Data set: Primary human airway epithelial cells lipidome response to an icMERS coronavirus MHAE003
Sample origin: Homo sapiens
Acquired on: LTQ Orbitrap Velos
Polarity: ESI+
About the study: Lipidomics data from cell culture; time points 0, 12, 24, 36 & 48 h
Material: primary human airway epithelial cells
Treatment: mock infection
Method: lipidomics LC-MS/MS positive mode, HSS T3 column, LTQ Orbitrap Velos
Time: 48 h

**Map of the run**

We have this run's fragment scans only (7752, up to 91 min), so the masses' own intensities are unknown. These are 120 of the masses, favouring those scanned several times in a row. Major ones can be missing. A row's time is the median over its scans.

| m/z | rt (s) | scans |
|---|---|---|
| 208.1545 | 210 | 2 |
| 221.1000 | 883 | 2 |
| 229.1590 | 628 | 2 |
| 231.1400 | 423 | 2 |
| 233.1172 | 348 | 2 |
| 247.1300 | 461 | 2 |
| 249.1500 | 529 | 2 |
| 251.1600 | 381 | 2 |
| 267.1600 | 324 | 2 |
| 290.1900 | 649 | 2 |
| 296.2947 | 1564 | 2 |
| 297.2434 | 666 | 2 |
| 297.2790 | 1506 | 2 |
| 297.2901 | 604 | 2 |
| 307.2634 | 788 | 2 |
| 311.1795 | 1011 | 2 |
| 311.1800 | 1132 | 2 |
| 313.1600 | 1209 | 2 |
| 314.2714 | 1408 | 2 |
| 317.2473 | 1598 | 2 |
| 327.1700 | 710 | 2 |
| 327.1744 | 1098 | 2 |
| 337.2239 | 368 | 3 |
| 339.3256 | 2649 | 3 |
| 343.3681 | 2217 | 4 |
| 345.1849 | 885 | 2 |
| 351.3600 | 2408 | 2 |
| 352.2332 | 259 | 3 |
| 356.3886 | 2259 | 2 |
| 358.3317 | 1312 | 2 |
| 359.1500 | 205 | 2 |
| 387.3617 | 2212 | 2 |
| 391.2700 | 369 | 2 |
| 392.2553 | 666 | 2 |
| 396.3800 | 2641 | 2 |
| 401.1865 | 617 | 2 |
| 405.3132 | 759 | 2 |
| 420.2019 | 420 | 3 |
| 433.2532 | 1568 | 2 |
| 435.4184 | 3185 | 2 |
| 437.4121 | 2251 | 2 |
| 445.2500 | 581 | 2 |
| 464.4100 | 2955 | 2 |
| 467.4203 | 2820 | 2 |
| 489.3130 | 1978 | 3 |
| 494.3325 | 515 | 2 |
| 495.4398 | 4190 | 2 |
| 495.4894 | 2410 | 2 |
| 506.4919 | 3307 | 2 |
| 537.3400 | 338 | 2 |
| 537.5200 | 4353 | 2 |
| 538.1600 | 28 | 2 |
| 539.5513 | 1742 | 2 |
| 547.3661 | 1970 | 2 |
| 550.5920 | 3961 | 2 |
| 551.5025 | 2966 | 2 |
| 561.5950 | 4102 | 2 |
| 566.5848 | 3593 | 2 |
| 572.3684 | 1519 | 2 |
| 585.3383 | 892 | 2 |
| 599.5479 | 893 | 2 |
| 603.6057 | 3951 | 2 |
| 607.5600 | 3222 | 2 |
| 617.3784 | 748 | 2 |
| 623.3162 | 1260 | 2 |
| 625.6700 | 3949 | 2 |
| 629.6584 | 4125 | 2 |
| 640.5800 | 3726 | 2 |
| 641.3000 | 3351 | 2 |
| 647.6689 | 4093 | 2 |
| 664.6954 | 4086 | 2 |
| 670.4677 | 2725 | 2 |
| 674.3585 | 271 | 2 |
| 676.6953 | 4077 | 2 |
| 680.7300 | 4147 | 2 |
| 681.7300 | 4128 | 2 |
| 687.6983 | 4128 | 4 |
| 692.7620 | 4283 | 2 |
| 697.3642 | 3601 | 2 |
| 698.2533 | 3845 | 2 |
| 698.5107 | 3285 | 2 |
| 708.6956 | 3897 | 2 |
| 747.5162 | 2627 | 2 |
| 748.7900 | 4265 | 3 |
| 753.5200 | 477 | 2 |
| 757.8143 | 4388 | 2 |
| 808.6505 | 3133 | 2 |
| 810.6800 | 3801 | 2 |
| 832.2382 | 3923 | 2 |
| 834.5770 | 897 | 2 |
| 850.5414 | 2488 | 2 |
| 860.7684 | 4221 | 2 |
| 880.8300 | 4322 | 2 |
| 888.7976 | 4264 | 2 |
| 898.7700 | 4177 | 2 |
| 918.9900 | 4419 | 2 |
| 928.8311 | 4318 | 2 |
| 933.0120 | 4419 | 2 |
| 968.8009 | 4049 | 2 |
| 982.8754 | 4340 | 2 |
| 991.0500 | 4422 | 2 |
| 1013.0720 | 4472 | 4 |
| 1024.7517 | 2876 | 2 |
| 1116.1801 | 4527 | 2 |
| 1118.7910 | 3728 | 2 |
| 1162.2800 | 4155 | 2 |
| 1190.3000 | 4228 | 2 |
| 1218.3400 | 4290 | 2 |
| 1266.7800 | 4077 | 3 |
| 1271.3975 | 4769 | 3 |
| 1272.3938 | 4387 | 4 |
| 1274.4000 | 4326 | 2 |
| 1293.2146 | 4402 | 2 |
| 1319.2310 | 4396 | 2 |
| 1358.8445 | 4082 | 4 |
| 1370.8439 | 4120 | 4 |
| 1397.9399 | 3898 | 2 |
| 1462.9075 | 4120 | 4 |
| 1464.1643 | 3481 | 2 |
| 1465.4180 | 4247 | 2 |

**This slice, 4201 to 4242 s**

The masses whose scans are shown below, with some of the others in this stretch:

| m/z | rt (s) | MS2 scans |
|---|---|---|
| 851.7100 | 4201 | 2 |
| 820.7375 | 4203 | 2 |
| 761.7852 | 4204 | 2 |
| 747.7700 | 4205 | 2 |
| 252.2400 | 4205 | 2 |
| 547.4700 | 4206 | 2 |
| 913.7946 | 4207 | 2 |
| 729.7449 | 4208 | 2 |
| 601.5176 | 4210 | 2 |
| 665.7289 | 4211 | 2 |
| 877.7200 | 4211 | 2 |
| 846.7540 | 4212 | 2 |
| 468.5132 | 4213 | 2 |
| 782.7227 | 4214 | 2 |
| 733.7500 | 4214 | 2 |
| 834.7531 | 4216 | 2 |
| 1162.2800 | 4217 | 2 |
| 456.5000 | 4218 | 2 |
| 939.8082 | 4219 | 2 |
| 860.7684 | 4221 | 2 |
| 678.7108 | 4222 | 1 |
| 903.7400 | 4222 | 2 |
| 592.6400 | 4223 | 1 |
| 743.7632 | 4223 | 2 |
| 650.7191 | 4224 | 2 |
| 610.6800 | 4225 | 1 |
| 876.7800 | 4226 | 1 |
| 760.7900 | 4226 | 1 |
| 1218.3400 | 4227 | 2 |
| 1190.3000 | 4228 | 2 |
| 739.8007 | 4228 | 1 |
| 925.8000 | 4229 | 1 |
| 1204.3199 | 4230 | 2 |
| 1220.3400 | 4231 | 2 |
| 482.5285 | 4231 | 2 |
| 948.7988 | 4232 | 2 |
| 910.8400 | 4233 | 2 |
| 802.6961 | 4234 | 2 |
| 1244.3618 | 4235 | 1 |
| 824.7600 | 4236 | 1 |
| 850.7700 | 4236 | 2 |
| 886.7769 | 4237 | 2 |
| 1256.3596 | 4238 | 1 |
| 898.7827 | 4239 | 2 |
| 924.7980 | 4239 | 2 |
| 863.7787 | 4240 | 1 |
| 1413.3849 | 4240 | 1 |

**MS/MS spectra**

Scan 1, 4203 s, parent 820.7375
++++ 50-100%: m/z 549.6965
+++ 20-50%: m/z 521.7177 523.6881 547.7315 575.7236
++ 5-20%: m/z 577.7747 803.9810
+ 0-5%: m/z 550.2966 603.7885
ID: Best ion formula, uncertain: C51H98NO6+.

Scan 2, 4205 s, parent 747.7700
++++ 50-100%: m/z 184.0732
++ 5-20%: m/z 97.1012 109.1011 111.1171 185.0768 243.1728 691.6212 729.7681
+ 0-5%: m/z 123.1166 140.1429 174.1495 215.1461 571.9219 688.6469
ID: Small ions: 111.1171 C8H15+, 109.1011 C8H13+, 97.1012 C7H13+.

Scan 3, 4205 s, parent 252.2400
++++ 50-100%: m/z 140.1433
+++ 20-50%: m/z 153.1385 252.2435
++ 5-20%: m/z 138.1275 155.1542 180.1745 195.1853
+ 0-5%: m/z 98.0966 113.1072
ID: Unknown.

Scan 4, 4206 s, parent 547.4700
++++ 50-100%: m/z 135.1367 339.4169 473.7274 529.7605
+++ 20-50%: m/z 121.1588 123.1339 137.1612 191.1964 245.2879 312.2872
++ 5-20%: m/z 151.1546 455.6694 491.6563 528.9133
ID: Composition C35H63O4+; not identified further. This scan alone may not settle the call.

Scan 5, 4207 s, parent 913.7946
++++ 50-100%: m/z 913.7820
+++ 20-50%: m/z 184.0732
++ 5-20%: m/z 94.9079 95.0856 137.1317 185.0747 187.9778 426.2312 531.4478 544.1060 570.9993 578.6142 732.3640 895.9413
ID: Small ions: 137.1317 C10H17+, 95.0856 C7H11+.

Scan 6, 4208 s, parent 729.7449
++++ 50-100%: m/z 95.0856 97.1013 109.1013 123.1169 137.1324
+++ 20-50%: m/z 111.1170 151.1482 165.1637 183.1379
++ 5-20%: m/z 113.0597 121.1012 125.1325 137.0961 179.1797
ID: Small ions: 137.1324 C10H17+, 123.1169 C9H15+, 109.1013 C8H13+, 97.1013 C7H13+, 95.0856 C7H11+. Tentative formulas, best first: C50H97O2+ 0.50.

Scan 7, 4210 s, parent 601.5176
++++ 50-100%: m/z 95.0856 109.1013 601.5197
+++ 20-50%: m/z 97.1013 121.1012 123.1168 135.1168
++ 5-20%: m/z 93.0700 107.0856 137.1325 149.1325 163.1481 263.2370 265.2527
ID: C39H69O4+; most likely C39H70O5 as [M+H-H2O]+. No structure assigned.

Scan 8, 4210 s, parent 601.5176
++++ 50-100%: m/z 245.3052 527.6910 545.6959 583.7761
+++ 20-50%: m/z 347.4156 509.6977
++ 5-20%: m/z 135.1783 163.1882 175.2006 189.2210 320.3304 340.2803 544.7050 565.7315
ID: Best ion formula, uncertain: C39H69O4+. This scan alone may not settle the call.

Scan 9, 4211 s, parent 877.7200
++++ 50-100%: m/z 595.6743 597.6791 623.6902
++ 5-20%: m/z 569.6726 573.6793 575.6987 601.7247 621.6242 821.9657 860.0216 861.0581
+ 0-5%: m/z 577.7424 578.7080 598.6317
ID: Composition C55H98NaO6+; not identified further. This scan alone may not settle the call.

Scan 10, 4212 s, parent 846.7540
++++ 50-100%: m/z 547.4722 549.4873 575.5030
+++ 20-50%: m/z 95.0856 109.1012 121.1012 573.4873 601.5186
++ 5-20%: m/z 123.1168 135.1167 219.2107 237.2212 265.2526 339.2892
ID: triacylglycerol; TG 50:3; C53H96O6; [M+NH4]+. Only the total of carbons and double bonds is known.

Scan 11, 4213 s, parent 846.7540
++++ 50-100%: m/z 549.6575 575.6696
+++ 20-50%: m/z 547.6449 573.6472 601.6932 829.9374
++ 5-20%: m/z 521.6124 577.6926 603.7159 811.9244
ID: Composition C53H100NO6+; not identified further. This scan alone may not settle the call.

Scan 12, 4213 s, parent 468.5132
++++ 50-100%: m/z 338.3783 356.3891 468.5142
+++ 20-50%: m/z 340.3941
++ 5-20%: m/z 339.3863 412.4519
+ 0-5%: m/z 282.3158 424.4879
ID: C31H66NO+; most likely C31H66NO as [M]+. No structure assigned.

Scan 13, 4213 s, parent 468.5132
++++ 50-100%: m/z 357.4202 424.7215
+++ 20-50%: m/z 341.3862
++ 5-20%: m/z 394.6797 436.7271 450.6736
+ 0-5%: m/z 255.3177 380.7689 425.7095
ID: Composition C31H66NO+; not identified further. This scan alone may not settle the call.

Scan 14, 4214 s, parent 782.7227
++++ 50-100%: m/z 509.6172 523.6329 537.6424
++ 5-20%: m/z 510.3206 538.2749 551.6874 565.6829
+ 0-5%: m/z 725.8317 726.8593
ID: Best ion formula, uncertain: C48H96NO6+. Some main peaks are unassigned, so the spectrum may be mixed.

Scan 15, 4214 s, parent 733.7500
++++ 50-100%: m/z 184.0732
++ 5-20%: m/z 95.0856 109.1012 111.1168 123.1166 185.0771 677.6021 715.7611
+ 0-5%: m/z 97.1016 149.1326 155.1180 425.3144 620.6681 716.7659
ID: Small ions: 123.1166 C9H15+, 111.1168 C8H15+, 109.1012 C8H13+, 95.0856 C7H11+.

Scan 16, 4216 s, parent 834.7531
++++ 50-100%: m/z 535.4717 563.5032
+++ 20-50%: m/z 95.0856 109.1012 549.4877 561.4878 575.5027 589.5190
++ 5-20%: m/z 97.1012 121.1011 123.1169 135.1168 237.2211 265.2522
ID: triacylglycerol; TG 49:2; C52H96O6; [M+NH4]+. Sum composition; the individual chains are not resolved.

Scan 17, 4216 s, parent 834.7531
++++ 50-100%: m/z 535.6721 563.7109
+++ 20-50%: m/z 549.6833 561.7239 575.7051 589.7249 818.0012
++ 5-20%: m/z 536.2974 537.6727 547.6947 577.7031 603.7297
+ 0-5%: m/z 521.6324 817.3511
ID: Composition C52H100NO6+; not identified further. This scan alone may not settle the call.

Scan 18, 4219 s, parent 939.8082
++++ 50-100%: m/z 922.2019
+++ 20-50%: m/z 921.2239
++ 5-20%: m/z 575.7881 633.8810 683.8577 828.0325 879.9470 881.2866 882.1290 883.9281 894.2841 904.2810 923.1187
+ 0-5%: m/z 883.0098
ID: Best ion formula, uncertain: C59H107N2O6+. Another ion of the same compound would help confirm this.

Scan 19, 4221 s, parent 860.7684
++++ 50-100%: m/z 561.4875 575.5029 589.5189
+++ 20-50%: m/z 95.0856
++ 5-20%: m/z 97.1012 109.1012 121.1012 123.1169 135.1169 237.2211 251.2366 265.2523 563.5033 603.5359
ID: Lipid: TG 51:3 (C54H98O6, [M+NH4]+). Only the total of carbons and double bonds is known.

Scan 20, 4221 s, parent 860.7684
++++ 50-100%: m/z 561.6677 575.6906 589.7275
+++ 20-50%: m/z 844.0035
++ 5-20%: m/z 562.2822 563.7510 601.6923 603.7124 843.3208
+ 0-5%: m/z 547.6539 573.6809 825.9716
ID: Best ion formula, uncertain: C54H102NO6+.

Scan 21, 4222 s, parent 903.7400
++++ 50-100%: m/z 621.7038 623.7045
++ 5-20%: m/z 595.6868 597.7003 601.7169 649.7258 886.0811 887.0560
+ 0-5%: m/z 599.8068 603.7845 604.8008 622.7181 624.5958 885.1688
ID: Composition C57H100NaO6+; not identified further. This scan alone may not settle the call.

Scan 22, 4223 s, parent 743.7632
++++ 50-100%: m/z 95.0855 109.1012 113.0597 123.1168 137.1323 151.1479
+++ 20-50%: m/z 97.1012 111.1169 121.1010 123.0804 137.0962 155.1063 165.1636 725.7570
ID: Precursor loses H2O to 725.7570. Small ions: 151.1479 C11H19+, 137.1323 C10H17+, 123.1168 C9H15+, 109.1012 C8H13+, 95.0855 C7H11+. Tentative formulas, best first: C51H99O2+ 0.82. The first would be C51H98O2 as [M+H]+.

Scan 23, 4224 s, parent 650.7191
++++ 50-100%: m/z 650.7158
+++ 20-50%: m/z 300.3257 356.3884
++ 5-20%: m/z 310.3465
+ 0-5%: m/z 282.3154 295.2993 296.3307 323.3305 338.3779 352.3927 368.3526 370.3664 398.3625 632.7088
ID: Tentative formulas, best first: C44H92NO+ 0.58. The first would be C44H91NO as [M+H]+.

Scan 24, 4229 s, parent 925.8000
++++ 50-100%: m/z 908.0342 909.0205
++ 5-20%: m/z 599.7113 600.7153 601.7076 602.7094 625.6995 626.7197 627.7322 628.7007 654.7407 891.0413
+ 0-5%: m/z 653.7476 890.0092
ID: Best ion formula, uncertain: C59H106NO6+. What was isolated is the M+1 isotope of that ion.

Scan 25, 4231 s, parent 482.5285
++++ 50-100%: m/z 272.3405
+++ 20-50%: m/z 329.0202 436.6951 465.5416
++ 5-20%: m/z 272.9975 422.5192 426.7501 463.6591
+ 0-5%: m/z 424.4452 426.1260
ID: Composition C32H68NO+; not identified further. This scan alone may not settle the call. Some main peaks are unassigned, so the spectrum may be mixed.

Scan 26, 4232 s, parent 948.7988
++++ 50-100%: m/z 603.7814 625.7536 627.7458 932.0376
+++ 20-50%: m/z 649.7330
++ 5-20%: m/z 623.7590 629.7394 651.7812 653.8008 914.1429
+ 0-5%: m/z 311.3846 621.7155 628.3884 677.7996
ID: Best ion formula, uncertain: C61H106NO6+.

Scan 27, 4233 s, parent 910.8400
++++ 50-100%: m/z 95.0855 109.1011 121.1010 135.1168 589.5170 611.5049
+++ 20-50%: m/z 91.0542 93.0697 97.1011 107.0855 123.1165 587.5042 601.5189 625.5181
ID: Small ions: 135.1168 C10H15+, 121.1010 C9H13+, 109.1011 C8H13+, 107.0855 C8H11+, 95.0855 C7H11+.

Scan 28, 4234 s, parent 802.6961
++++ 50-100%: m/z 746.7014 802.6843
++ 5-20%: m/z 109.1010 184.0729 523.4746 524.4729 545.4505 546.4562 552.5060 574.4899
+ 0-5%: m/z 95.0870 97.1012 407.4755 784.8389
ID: Small ions: 109.1010 C8H13+, 97.1012 C7H13+.

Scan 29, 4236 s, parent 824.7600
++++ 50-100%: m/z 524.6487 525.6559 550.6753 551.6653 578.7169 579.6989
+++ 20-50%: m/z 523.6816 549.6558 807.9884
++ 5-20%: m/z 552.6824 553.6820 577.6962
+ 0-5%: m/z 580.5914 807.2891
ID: Best ion formula, uncertain: C51H100NO6+. What was isolated is the M+2 isotope of that ion.

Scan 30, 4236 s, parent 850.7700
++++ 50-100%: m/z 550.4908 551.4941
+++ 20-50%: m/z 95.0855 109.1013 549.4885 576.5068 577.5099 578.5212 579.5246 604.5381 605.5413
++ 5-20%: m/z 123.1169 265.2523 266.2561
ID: Small ions: 123.1169 C9H15+, 109.1013 C8H13+, 95.0855 C7H11+.

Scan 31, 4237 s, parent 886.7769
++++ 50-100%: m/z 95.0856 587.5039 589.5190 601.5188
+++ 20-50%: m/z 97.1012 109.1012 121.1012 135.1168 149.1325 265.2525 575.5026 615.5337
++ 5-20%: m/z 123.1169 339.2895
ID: Small ions: 149.1325 C11H17+, 135.1168 C10H15+, 121.1012 C9H13+, 109.1012 C8H13+, 95.0856 C7H11+.

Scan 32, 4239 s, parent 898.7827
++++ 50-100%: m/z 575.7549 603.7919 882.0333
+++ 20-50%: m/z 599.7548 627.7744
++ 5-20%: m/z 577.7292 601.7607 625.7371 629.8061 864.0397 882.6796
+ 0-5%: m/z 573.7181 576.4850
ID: Best ion formula, uncertain: C57H104NO6+.

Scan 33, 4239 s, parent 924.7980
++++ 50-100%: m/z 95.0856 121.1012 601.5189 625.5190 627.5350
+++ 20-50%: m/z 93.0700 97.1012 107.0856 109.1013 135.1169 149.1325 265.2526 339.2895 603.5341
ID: [M+NH4]+ of TG 56:6, C59H102O6 (rule-based lipid annotation).

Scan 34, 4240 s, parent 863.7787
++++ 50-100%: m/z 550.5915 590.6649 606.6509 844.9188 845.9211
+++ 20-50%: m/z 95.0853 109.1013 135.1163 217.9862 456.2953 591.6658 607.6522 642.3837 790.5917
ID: Small ions: 135.1163 C10H15+, 109.1013 C8H13+, 95.0853 C7H11+.

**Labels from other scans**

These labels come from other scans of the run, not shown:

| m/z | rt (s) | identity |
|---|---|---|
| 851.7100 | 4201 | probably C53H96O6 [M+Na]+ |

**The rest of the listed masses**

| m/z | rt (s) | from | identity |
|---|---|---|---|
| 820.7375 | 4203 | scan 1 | tentatively C51H98NO6+ |
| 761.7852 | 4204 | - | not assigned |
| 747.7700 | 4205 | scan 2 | not assigned |
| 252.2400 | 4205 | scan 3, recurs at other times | not assigned (perhaps background, or a peak's tail) |
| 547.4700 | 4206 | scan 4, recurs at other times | probably C35H63O4+ (perhaps background, or a peak's tail) |
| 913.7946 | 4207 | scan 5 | not assigned |
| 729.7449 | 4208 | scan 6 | not assigned |
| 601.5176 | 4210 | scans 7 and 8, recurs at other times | probably C39H70O5 [M+H-H2O]+ (perhaps background, or a peak's tail) |
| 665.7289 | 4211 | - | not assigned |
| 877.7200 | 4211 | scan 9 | probably C55H98NaO6+ |
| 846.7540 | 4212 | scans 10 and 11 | TG 50:3, C53H96O6 [M+NH4]+ |
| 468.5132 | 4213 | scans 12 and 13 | probably C31H66NO [M]+ |
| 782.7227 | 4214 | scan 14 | tentatively C48H96NO6+ (the spectrum may be mixed) |
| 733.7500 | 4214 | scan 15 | not assigned |
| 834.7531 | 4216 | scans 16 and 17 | TG 49:2, C52H96O6 [M+NH4]+ |
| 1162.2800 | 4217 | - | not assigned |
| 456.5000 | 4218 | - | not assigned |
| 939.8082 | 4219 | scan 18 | tentatively C59H107N2O6+ |
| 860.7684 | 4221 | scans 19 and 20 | TG 51:3, C54H98O6 [M+NH4]+ |
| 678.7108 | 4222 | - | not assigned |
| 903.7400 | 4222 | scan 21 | probably C57H100NaO6+ |
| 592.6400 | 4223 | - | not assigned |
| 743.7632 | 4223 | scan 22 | not assigned |
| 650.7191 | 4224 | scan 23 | not assigned |
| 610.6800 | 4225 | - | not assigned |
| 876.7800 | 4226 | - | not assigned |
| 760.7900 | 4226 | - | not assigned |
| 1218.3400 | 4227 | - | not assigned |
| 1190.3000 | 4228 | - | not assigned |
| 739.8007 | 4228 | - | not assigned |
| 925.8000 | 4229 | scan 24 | perhaps an isotope peak of C59H106NO6+ |
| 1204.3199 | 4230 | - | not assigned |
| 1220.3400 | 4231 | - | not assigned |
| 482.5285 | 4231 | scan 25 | probably C32H68NO+ (the spectrum may be mixed) |
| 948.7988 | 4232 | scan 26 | tentatively C61H106NO6+ |
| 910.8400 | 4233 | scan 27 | not assigned |
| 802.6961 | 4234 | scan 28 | not assigned |
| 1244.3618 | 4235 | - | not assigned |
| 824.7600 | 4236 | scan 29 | perhaps an isotope peak of C51H100NO6+ |
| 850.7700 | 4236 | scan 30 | not assigned |
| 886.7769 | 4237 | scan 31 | not assigned |
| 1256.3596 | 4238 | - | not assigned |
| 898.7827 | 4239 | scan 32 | tentatively C57H104NO6+ |
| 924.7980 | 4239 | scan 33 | TG 56:6, C59H102O6 [M+NH4]+ |
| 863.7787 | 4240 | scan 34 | not assigned |
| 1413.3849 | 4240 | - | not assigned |